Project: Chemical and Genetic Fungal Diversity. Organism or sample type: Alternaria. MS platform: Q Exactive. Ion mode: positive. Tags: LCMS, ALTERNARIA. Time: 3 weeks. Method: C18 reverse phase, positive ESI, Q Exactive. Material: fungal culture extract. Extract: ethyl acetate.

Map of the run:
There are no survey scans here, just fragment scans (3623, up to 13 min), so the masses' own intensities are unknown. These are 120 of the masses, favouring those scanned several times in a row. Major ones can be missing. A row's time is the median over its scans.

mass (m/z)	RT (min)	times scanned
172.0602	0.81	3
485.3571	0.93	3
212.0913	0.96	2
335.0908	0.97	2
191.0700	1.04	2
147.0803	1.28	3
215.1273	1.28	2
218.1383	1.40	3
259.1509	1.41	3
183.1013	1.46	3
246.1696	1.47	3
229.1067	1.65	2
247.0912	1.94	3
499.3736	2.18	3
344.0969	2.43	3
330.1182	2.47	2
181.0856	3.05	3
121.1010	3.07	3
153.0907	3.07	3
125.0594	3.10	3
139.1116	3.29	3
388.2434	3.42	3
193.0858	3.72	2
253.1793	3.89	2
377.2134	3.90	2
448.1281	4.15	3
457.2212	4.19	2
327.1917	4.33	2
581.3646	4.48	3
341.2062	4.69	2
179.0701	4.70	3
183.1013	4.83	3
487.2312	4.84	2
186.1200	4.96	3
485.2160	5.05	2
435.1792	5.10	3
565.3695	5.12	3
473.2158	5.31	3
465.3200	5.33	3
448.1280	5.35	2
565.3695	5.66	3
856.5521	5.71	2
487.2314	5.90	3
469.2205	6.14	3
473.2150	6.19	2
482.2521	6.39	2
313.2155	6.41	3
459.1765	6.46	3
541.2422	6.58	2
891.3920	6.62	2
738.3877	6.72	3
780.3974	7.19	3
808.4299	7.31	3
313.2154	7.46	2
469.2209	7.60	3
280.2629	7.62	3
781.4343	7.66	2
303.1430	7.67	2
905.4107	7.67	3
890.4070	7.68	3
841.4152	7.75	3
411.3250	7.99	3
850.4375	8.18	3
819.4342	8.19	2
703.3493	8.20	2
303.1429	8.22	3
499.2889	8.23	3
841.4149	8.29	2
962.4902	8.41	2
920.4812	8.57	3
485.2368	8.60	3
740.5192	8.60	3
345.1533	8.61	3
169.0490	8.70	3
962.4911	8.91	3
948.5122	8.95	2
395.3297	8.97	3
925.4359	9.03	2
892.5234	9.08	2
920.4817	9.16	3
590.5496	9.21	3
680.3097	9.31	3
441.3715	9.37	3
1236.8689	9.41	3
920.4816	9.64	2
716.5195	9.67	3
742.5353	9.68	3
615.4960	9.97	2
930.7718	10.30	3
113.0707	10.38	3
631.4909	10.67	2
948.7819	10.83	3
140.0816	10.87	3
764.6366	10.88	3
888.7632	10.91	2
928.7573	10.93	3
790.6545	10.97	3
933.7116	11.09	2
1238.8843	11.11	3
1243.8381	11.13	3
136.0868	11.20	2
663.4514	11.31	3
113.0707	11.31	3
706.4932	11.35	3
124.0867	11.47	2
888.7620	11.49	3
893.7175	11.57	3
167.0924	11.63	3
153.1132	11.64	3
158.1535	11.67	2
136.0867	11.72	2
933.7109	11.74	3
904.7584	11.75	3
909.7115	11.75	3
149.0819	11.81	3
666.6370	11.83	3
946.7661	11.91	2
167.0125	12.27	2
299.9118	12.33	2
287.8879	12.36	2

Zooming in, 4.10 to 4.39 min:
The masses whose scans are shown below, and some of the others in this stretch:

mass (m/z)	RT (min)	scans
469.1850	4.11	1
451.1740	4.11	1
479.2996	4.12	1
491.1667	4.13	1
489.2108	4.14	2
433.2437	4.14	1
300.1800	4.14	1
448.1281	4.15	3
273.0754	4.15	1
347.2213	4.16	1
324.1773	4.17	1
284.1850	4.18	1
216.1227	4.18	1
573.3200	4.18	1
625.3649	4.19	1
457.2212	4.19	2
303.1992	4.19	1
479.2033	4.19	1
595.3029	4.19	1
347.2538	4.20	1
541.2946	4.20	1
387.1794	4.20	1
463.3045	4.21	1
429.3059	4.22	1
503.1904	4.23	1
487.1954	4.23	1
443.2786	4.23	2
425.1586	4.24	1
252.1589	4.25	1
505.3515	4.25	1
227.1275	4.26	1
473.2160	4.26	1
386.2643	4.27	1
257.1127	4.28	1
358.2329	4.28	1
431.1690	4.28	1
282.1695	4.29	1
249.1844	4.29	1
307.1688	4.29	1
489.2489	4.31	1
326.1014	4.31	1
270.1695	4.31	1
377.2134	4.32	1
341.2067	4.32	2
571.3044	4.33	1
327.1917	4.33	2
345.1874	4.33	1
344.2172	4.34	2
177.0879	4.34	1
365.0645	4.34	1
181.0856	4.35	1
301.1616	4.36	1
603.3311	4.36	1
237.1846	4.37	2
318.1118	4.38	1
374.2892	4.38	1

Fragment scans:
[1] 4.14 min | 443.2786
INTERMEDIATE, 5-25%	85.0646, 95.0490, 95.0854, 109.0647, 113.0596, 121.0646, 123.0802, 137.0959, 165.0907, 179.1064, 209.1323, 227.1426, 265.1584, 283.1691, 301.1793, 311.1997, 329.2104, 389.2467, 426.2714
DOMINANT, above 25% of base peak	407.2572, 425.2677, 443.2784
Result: The ion is C27H39O5+. Confidence 1.00.
Peaks: 85.0646 C5H9O+ | 95.0490 C6H7O+ | 95.0854 C7H11+ | 109.0647 C7H9O+ | 113.0596 C6H9O2+ | 121.0646 C8H9O+ | 123.0802 C8H11O+ | 137.0959 C9H13O+ | 165.0907 C10H13O2+ | 179.1064 C11H15O2+ | 209.1323 C16H17+ | 227.1426 C16H19O+ | 265.1584 C19H21O+ | 283.1691 C19H23O2+ | 301.1793 C19H25O3+ | 311.1997 C21H27O2+ | 329.2104 C21H29O3+ | 389.2467 C27H33O2+ (3 H2O lost) | 407.2572 C27H35O3+ (2 H2O lost) | 425.2677 C27H37O4+ (H2O lost) | 443.2784 C27H39O5+ (precursor)

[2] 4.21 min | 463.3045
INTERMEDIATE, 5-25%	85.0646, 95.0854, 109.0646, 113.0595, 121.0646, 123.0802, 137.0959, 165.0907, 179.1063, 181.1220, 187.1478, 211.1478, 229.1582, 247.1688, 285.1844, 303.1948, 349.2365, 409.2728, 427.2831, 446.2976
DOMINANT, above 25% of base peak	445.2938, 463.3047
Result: The ion is C27H43O6+. Confidence 1.00.
Peaks: 85.0646 C5H9O+ | 95.0854 C7H11+ | 109.0646 C7H9O+ | 113.0595 C6H9O2+ | 121.0646 C8H9O+ | 123.0802 C8H11O+ | 137.0959 C9H13O+ | 165.0907 C10H13O2+ | 179.1063 C11H15O2+ | 181.1220 C11H17O2+ | 187.1478 C14H19+ | 211.1478 C16H19+ | 229.1582 C16H21O+ | 247.1688 C16H23O2+ | 285.1844 C19H25O2+ | 303.1948 C19H27O3+ | 349.2365 C21H33O4+ | 409.2728 C27H37O3+ (3 H2O lost) | 427.2831 C27H39O4+ (2 H2O lost) | 445.2938 C27H41O5+ (H2O lost) | 463.3047 C27H43O6+ (precursor)

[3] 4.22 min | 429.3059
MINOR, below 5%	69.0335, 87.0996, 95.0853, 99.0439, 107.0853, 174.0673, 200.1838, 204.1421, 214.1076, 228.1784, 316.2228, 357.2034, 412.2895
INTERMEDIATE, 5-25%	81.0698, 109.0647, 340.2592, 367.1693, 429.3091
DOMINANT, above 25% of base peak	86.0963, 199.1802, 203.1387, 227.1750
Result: C21H41N4O5+; most likely C21H40N4O5 as [M+H]+. No structure assigned. Confidence 0.98.
Peaks: 81.0698 C6H9+ | 86.0963 C5H12N+ | 99.0439 C5H7O2+ | 109.0647 C7H9O+ | 199.1802 C11H23N2O+ | 203.1387 C9H19N2O3+ | 227.1750 C12H23N2O2+ | 340.2592 C18H34N3O3+ (C3H7NO2 lost) | 429.3091 C21H41N4O5+ (precursor)

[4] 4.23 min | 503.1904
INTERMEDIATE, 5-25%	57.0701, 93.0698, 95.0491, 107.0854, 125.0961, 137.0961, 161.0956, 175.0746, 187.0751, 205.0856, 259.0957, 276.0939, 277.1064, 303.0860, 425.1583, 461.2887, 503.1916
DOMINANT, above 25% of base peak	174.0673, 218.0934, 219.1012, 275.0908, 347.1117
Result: Ion formula probably C26H31O10+. Confidence 0.65.
Peaks: 57.0701 C4H9+ | 93.0698 C7H9+ | 95.0491 C6H7O+ | 107.0854 C8H11+ | 125.0961 C8H13O+ | 137.0961 C9H13O+ | 161.0956 C11H13O+ | 174.0673 C11H10O2+• | 175.0746 C11H11O2+ | 187.0751 C12H11O2+ | 205.0856 C12H13O3+ | 218.0934 C13H14O3+• | 219.1012 C13H15O3+ | 259.0957 C15H15O4+ | 275.0908 C15H15O5+ | 277.1064 C15H17O5+ | 303.0860 C16H15O6+ | 347.1117 C18H19O7+ | 425.1583 C24H25O7+ (C2H6O3 lost) | 503.1916 C26H31O10+ (precursor)

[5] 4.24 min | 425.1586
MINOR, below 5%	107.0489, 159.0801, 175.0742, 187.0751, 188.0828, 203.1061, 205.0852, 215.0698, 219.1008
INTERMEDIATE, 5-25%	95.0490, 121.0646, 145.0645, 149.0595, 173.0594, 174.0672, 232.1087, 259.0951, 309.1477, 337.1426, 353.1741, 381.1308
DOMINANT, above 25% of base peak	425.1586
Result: The ion is C24H25O7+. Confidence 0.94.
Peaks: 95.0490 C6H7O+ | 107.0489 C7H7O+ | 121.0646 C8H9O+ | 145.0645 C10H9O+ | 149.0595 C9H9O2+ | 159.0801 C11H11O+ | 173.0594 C11H9O2+ | 174.0672 C11H10O2+• | 175.0742 C11H11O2+ | 187.0751 C12H11O2+ | 188.0828 C12H12O2+• | 203.1061 C13H15O2+ | 205.0852 C12H13O3+ | 215.0698 C13H11O3+ | 219.1008 C13H15O3+ | 232.1087 C14H16O3+• | 259.0951 C15H15O4+ | 309.1477 C20H21O3+ | 337.1426 C21H21O4+ (C3H4O3 lost) | 353.1741 C22H25O4+ (C2O3 lost) | 425.1586 C24H25O7+ (precursor)

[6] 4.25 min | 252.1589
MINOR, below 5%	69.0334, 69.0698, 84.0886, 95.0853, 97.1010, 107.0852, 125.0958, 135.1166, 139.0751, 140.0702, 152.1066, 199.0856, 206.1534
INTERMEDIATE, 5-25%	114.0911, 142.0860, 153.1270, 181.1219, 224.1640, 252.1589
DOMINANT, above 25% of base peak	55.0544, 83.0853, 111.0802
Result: The ion is C14H22NO3+. Confidence 0.99.
Peaks: 55.0544 C4H7+ | 83.0853 C6H11+ | 111.0802 C7H11O+ | 114.0911 C6H12NO+ | 142.0860 C7H12NO2+ | 153.1270 C10H17O+ (C4H5NO2 lost) | 181.1219 C11H17O2+ (C3H5NO lost) | 224.1640 C13H22NO2+ (CO lost) | 252.1589 C14H22NO3+ (precursor)

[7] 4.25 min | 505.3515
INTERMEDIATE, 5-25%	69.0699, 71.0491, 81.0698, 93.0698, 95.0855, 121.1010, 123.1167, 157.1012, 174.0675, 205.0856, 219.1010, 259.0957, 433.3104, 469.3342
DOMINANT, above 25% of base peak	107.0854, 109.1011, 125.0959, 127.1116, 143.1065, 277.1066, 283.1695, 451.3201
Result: C30H49O6+; most likely C30H48O6 as [M+H]+. No structure assigned. Confidence 0.85.
Peaks: 69.0699 C5H9+ | 71.0491 C4H7O+ | 81.0698 C6H9+ | 93.0698 C7H9+ | 95.0855 C7H11+ | 107.0854 C8H11+ | 109.1011 C8H13+ | 121.1010 C9H13+ | 123.1167 C9H15+ | 125.0959 C8H13O+ | 127.1116 C8H15O+ | 143.1065 C8H15O2+ | 157.1012 C12H13+ | 174.0675 C11H10O2+• | 205.0856 C12H13O3+ | 219.1010 C13H15O3+ | 259.0957 C15H15O4+ | 277.1066 C15H17O5+ | 433.3104 C30H41O2+ | 451.3201 C30H43O3+ (3 H2O lost)

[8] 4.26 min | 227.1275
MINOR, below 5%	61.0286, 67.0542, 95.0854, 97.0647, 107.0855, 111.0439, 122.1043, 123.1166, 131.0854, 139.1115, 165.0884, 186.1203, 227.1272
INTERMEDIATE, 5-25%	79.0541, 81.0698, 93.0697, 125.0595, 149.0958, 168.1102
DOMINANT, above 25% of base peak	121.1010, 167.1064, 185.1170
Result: The ion is C12H19O4+. Confidence 1.00.
Peaks: 67.0542 C5H7+ | 79.0541 C6H7+ | 81.0698 C6H9+ | 93.0697 C7H9+ | 111.0439 C6H7O2+ | 121.1010 C9H13+ | 123.1166 C9H15+ | 125.0595 C7H9O2+ | 149.0958 C10H13O+ (C2H6O3 lost) | 167.1064 C10H15O2+ (C2H4O2 lost) | 185.1170 C10H17O3+ (C2H2O lost) | 227.1272 C12H19O4+ (precursor)

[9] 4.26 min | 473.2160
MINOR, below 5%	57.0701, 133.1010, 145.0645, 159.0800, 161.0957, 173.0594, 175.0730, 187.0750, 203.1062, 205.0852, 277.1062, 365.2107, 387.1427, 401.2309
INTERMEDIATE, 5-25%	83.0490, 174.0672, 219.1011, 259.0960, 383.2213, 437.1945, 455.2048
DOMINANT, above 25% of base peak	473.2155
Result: The ion is C26H33O8+. Confidence 0.94.
Peaks: 57.0701 C4H9+ | 83.0490 C5H7O+ | 133.1010 C10H13+ | 145.0645 C10H9O+ | 159.0800 C11H11O+ | 161.0957 C11H13O+ | 173.0594 C11H9O2+ | 174.0672 C11H10O2+• | 187.0750 C12H11O2+ | 203.1062 C13H15O2+ | 205.0852 C12H13O3+ | 219.1011 C13H15O3+ | 259.0960 C15H15O4+ | 277.1062 C15H17O5+ | 365.2107 C24H29O3+ | 383.2213 C24H31O4+ (C2H2O4 lost) | 387.1427 C21H23O7+ (C5H10O lost) | 401.2309 C24H33O5+ (C2O3 lost) | 437.1945 C26H29O6+ (2 H2O lost) | 455.2048 C26H31O7+ (H2O lost) | 473.2155 C26H33O8+ (precursor)

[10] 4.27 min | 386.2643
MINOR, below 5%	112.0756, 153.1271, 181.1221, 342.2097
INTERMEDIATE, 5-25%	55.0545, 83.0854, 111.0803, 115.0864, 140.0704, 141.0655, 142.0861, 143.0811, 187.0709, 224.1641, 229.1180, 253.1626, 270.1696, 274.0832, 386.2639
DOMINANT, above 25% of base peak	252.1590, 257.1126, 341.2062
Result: The ion is C19H36N3O5+. Confidence 0.94.
Peaks: 55.0545 C4H7+ | 83.0854 C6H11+ | 111.0803 C7H11O+ | 112.0756 C6H10NO+ | 115.0864 C5H11N2O+ | 140.0704 C7H10NO2+ | 141.0655 C6H9N2O2+ | 142.0861 C7H12NO2+ | 143.0811 C6H11N2O2+ | 153.1271 C10H17O+ | 187.0709 C7H11N2O4+ | 224.1641 C13H22NO2+ | 229.1180 C10H17N2O4+ | 252.1590 C14H22NO3+ | 257.1126 C11H17N2O5+ | 270.1696 C14H24NO4+ | 341.2062 C17H29N2O5+ (C2H7N lost) | 386.2639 C19H36N3O5+ (precursor)

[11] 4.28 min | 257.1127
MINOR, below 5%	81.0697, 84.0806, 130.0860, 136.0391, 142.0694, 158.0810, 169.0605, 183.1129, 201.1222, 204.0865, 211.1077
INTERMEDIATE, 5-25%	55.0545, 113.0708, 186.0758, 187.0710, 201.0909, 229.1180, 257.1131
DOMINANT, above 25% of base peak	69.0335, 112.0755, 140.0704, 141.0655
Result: The ion is C11H17N2O5+. Confidence 0.98.
Peaks: 55.0545 C4H7+ | 69.0335 C4H5O+ | 112.0755 C6H10NO+ | 113.0708 C5H9N2O+ | 140.0704 C7H10NO2+ | 141.0655 C6H9N2O2+ | 158.0810 C7H12NO3+ (C4H5NO2 lost) | 183.1129 C9H15N2O2+ (C2H2O3 lost) | 186.0758 C8H12NO4+ (C3H5NO lost) | 187.0710 C7H11N2O4+ (C4H6O lost) | 201.1222 C9H17N2O3+ (C2O2 lost) | 229.1180 C10H17N2O4+ (CO lost) | 257.1131 C11H17N2O5+ (precursor)

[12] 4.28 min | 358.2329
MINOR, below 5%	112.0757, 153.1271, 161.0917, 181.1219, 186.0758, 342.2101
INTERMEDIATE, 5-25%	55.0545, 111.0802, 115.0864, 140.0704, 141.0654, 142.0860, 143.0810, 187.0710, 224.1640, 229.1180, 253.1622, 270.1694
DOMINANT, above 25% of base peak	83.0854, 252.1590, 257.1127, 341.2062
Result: C17H32N3O5+; most likely C17H28N2O5 as [M+NH4]+. No structure assigned. Confidence 0.81.
Peaks: 55.0545 C4H7+ | 83.0854 C6H11+ | 111.0802 C7H11O+ | 112.0757 C6H10NO+ | 115.0864 C5H11N2O+ | 140.0704 C7H10NO2+ | 141.0654 C6H9N2O2+ | 142.0860 C7H12NO2+ | 143.0810 C6H11N2O2+ | 153.1271 C10H17O+ | 181.1219 C11H17O2+ | 186.0758 C8H12NO4+ | 187.0710 C7H11N2O4+ | 224.1640 C13H22NO2+ | 229.1180 C10H17N2O4+ | 252.1590 C14H22NO3+ | 257.1127 C11H17N2O5+ | 270.1694 C14H24NO4+ (C3H8N2O lost) | 341.2062 C17H29N2O5+ (NH3 lost)

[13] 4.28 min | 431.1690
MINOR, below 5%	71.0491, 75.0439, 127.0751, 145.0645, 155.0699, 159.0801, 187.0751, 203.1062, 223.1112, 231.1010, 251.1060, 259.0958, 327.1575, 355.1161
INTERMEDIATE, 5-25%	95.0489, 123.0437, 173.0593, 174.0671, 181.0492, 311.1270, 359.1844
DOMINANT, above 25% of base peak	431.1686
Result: Ion formula probably C23H27O8+. Confidence 0.79.
Peaks: 71.0491 C4H7O+ | 75.0439 C3H7O2+ | 95.0489 C6H7O+ | 123.0437 C7H7O2+ | 127.0751 C7H11O2+ | 145.0645 C10H9O+ | 155.0699 C8H11O3+ | 159.0801 C11H11O+ | 173.0593 C11H9O2+ | 174.0671 C11H10O2+• | 181.0492 C9H9O4+ | 187.0751 C12H11O2+ | 203.1062 C13H15O2+ | 223.1112 C16H15O+ | 231.1010 C14H15O3+ | 251.1060 C17H15O2+ | 259.0958 C15H15O4+ | 311.1270 C19H19O4+ | 327.1575 C20H23O4+ | 355.1161 C20H19O6+ (C3H8O2 lost) | 359.1844 C21H27O5+ (C2O3 lost) | 431.1686 C23H27O8+ (precursor)

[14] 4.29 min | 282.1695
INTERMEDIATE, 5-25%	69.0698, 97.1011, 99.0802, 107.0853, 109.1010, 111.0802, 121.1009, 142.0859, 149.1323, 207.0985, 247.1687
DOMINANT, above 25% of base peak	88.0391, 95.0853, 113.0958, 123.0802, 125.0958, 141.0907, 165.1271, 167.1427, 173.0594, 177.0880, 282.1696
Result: The ion is C15H24NO4+. Confidence 0.91.
Peaks: 69.0698 C5H9+ | 88.0391 C3H6NO2+ | 95.0853 C7H11+ | 97.1011 C7H13+ | 99.0802 C6H11O+ | 107.0853 C8H11+ | 109.1010 C8H13+ | 111.0802 C7H11O+ | 113.0958 C7H13O+ | 121.1009 C9H13+ | 123.0802 C8H11O+ | 125.0958 C8H13O+ | 141.0907 C8H13O2+ | 142.0859 C7H12NO2+ | 149.1323 C11H17+ | 165.1271 C11H17O+ | 167.1427 C11H19O+ | 282.1696 C15H24NO4+ (precursor)

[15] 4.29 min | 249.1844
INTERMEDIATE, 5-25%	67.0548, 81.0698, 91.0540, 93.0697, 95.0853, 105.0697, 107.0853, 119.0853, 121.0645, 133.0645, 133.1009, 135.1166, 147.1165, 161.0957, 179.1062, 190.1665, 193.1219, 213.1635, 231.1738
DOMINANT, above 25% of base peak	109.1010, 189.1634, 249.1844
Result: The ion is C16H25O2+. Confidence 1.00.
Peaks: 67.0548 C5H7+ | 81.0698 C6H9+ | 91.0540 C7H7+ | 93.0697 C7H9+ | 95.0853 C7H11+ | 105.0697 C8H9+ | 107.0853 C8H11+ | 109.1010 C8H13+ | 119.0853 C9H11+ | 121.0645 C8H9O+ | 133.0645 C9H9O+ | 133.1009 C10H13+ | 135.1166 C10H15+ | 147.1165 C11H15+ | 161.0957 C11H13O+ (C5H12O lost) | 179.1062 C11H15O2+ (C5H10 lost) | 189.1634 C14H21+ (C2H4O2 lost) | 193.1219 C12H17O2+ (C4H8 lost) | 213.1635 C16H21+ (2 H2O lost) | 231.1738 C16H23O+ (H2O lost) | 249.1844 C16H25O2+ (precursor)

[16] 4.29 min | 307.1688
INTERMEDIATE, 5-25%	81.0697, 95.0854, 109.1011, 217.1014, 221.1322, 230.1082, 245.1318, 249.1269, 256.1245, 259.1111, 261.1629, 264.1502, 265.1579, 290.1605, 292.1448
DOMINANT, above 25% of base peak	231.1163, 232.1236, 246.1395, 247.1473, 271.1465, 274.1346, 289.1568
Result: Neutral losses: C2H2O to 265.1579, CH2O2 to 261.1629, C2H4O2 to 247.1473. Small ions: 109.1011 C8H13+, 95.0854 C7H11+, 81.0697 C6H9+.

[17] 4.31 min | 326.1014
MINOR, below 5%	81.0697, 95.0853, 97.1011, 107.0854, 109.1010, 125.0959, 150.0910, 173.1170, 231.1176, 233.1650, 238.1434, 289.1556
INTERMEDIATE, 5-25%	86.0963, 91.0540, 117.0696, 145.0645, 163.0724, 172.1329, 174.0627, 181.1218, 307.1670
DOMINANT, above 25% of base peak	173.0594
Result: The ion is C18H16NO5+. Confidence 1.00.
Peaks: 91.0540 C7H7+ | 117.0696 C9H9+ | 145.0645 C10H9O+ | 173.0594 C11H9O2+

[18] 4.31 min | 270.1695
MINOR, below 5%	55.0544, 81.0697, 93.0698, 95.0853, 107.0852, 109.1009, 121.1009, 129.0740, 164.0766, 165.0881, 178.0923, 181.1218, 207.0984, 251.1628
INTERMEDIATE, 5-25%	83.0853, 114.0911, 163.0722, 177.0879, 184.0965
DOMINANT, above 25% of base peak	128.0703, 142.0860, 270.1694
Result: The ion is C14H24NO4+. Confidence 0.91.
Peaks: 55.0544 C4H7+ | 83.0853 C6H11+ | 114.0911 C6H12NO+ | 128.0703 C6H10NO2+ | 142.0860 C7H12NO2+ | 184.0965 C9H14NO3+ (C5H10O lost) | 270.1694 C14H24NO4+ (precursor)

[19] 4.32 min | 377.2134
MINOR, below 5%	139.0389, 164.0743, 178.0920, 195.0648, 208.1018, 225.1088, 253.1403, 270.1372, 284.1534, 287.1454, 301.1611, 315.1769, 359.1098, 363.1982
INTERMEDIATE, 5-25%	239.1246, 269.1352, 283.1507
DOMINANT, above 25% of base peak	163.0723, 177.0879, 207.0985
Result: C14H28N6O6, [M+H]+, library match (level 2). SMILES COCN(CO)c1nc(N(COC)COC)nc(N(COC)COC)n1.
Peaks: 163.0723 C6H7N6+ | 177.0879 C7H9N6+ | 207.0985 C8H11N6O+ | 283.1507 C11H19N6O3+ | 287.1454 C10H19N6O4+ (C4H10O2 lost) | 301.1611 C11H21N6O4+ (C3H8O2 lost)

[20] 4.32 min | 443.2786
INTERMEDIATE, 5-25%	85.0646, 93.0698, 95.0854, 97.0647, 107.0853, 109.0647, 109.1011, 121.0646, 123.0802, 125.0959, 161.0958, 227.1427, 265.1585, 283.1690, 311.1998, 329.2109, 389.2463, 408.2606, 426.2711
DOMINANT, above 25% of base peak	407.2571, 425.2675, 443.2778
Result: The ion is C27H39O5+. Confidence 1.00.
Peaks: 85.0646 C5H9O+ | 93.0698 C7H9+ | 95.0854 C7H11+ | 97.0647 C6H9O+ | 107.0853 C8H11+ | 109.0647 C7H9O+ | 109.1011 C8H13+ | 121.0646 C8H9O+ | 123.0802 C8H11O+ | 125.0959 C8H13O+ | 161.0958 C11H13O+ | 227.1427 C16H19O+ | 265.1585 C19H21O+ | 283.1690 C19H23O2+ | 311.1998 C21H27O2+ | 329.2109 C21H29O3+ | 389.2463 C27H33O2+ (3 H2O lost) | 407.2571 C27H35O3+ (2 H2O lost) | 425.2675 C27H37O4+ (H2O lost) | 443.2778 C27H39O5+ (precursor)

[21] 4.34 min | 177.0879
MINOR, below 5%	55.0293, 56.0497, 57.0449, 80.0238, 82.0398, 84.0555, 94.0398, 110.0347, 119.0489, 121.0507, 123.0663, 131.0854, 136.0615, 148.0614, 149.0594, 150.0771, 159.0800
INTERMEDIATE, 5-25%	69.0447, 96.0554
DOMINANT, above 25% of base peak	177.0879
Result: The ion is C7H9N6+. Confidence 0.99.
Peaks: 55.0293 C2H3N2+ | 56.0497 C3H6N+ | 57.0449 C2H5N2+ | 69.0447 C3H5N2+ | 80.0238 C3H2N3+ (C4H7N3 lost) | 82.0398 C3H4N3+ (C4H5N3 lost) | 84.0555 C3H6N3+ (C4H3N3 lost) | 94.0398 C4H4N3+ (C3H5N3 lost) | 96.0554 C4H6N3+ (C3H3N3 lost) | 121.0507 C5H5N4+ (C2H4N2 lost) | 123.0663 C5H7N4+ (C2H2N2 lost) | 136.0615 C5H6N5+ (C2H3N lost) | 148.0614 C6H6N5+ (CH3N lost) | 150.0771 C6H8N5+ (HCN lost) | 177.0879 C7H9N6+ (precursor)

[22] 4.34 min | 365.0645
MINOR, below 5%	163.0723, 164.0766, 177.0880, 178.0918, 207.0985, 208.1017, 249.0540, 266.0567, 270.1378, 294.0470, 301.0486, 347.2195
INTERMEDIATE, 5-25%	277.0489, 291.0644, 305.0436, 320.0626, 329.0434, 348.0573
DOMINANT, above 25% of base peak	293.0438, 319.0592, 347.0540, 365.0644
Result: C20H13O7+; most likely C20H12O7 as [M+H]+. No structure assigned. Confidence 0.97.
Peaks: 277.0489 C17H9O4+ (C3H4O3 lost) | 291.0644 C18H11O4+ (C2H2O3 lost) | 293.0438 C17H9O5+ (C3H4O2 lost) | 319.0592 C19H11O5+ (CH2O2 lost) | 347.0540 C20H11O6+ (H2O lost) | 365.0644 C20H13O7+ (precursor)

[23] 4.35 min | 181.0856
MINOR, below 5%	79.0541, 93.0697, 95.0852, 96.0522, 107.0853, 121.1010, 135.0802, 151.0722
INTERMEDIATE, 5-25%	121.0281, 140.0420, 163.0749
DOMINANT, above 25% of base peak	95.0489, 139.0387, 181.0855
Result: The ion is C10H13O3+. Confidence 1.00.
Peaks: 95.0489 C6H7O+ (C4H6O2 lost) | 121.0281 C7H5O2+ (C3H8O lost) | 139.0387 C7H7O3+ (C3H6 lost) | 163.0749 C10H11O2+ (H2O lost) | 181.0855 C10H13O3+ (precursor)

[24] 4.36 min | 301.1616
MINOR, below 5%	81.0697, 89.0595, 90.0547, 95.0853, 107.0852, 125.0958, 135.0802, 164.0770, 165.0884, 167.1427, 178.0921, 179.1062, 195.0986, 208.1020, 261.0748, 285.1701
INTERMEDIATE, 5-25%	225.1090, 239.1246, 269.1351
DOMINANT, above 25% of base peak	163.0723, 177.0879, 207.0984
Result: C11H21N6O4+; most likely C11H20N6O4 as [M+H]+. No structure assigned. Confidence 0.91.
Chance of each structure: COCNc1nc(N(CO)COC)nc(N(CO)COC)n1 as [M+H-H2O]+ (0.18) | COCNc1nc(NC(C)=O)nc(N(COC)COC)n1 as [M+H]+ (0.07) | COCN(CO)c1nc(NCO)nc(N(COC)COC)n1 as [M+H-H2O]+ (0.06) | COCNc1nc(N(C)COC)nc(N(C=O)COC)n1 as [M+H]+ (0.04) | other (0.65)
Peaks: 163.0723 C6H7N6+ | 207.0984 C8H11N6O+ | 225.1090 C8H13N6O2+ (C3H8O2 lost) | 239.1246 C9H15N6O2+ (C2H6O2 lost) | 269.1351 C10H17N6O3+ (CH4O lost)

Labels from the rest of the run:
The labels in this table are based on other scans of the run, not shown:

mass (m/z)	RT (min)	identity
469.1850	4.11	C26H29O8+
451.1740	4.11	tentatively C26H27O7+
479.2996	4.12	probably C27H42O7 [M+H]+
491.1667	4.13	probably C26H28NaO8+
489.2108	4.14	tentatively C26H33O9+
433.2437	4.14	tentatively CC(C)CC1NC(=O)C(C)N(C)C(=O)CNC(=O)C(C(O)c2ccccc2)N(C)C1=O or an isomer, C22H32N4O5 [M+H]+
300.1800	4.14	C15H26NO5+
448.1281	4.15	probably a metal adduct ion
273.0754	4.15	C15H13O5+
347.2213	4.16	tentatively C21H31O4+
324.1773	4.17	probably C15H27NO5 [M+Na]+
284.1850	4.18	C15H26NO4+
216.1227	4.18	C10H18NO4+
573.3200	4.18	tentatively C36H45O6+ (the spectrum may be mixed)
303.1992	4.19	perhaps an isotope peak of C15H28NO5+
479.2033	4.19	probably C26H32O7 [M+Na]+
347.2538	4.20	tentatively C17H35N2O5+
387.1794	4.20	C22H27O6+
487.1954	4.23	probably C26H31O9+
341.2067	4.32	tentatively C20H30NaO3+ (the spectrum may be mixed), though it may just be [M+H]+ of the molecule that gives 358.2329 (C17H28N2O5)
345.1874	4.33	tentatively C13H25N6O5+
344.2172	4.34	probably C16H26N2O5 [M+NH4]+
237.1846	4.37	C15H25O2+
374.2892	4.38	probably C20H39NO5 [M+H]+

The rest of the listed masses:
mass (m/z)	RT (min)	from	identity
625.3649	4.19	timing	probably [2M+Na]+ of the molecule that gives 324.1773 (C15H27NO5)
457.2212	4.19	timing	probably [M+H]+ of the molecule that gives 479.2033 (C26H32O7)
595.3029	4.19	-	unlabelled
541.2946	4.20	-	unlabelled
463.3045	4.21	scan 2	C27H43O6+
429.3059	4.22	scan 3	probably C21H40N4O5 [M+H]+
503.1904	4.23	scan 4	tentatively C26H31O10+
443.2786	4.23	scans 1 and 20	C27H39O5+
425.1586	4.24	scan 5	C24H25O7+
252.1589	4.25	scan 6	C14H22NO3+
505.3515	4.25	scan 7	probably C30H48O6 [M+H]+
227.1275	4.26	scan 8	C12H19O4+
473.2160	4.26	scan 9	C26H33O8+
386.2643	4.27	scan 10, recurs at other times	C19H36N3O5+ (perhaps background, or a peak's tail)
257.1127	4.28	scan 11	C11H17N2O5+
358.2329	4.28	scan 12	probably C17H28N2O5 [M+NH4]+
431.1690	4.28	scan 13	tentatively C23H27O8+
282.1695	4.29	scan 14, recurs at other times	C15H24NO4+ (perhaps background, or a peak's tail)
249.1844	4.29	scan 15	C16H25O2+
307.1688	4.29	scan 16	unlabelled
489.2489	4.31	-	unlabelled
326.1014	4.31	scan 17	C18H16NO5+
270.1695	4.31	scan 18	C14H24NO4+
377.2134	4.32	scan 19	putatively COCN(CO)c1nc(N(COC)COC)nc(N(COC)COC)n1, C14H28N6O6 [M+H]+, usually a lab contaminant
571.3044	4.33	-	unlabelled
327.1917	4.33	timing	probably [M+H]+ of the molecule that gives 344.2172 (C16H26N2O5)
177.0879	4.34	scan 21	C7H9N6+
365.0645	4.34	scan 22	probably C20H12O7 [M+H]+
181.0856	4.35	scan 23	C10H13O3+
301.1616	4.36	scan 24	probably C11H20N6O4 [M+H]+
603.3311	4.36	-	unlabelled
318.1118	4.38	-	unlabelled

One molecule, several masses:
- At 4.17 min, 2 masses probably come from one molecule, C15H27NO5: 324.1773 [M+Na]+ and 625.3649 [2M+Na]+.
- At 4.19 min, 2 masses probably come from one molecule, C26H32O7: 479.2033 [M+Na]+ and 457.2212 [M+H]+.
- At 4.34 min, 2 masses probably come from one molecule, C16H26N2O5: 344.2172 [M+NH4]+ and 327.1917 [M+H]+.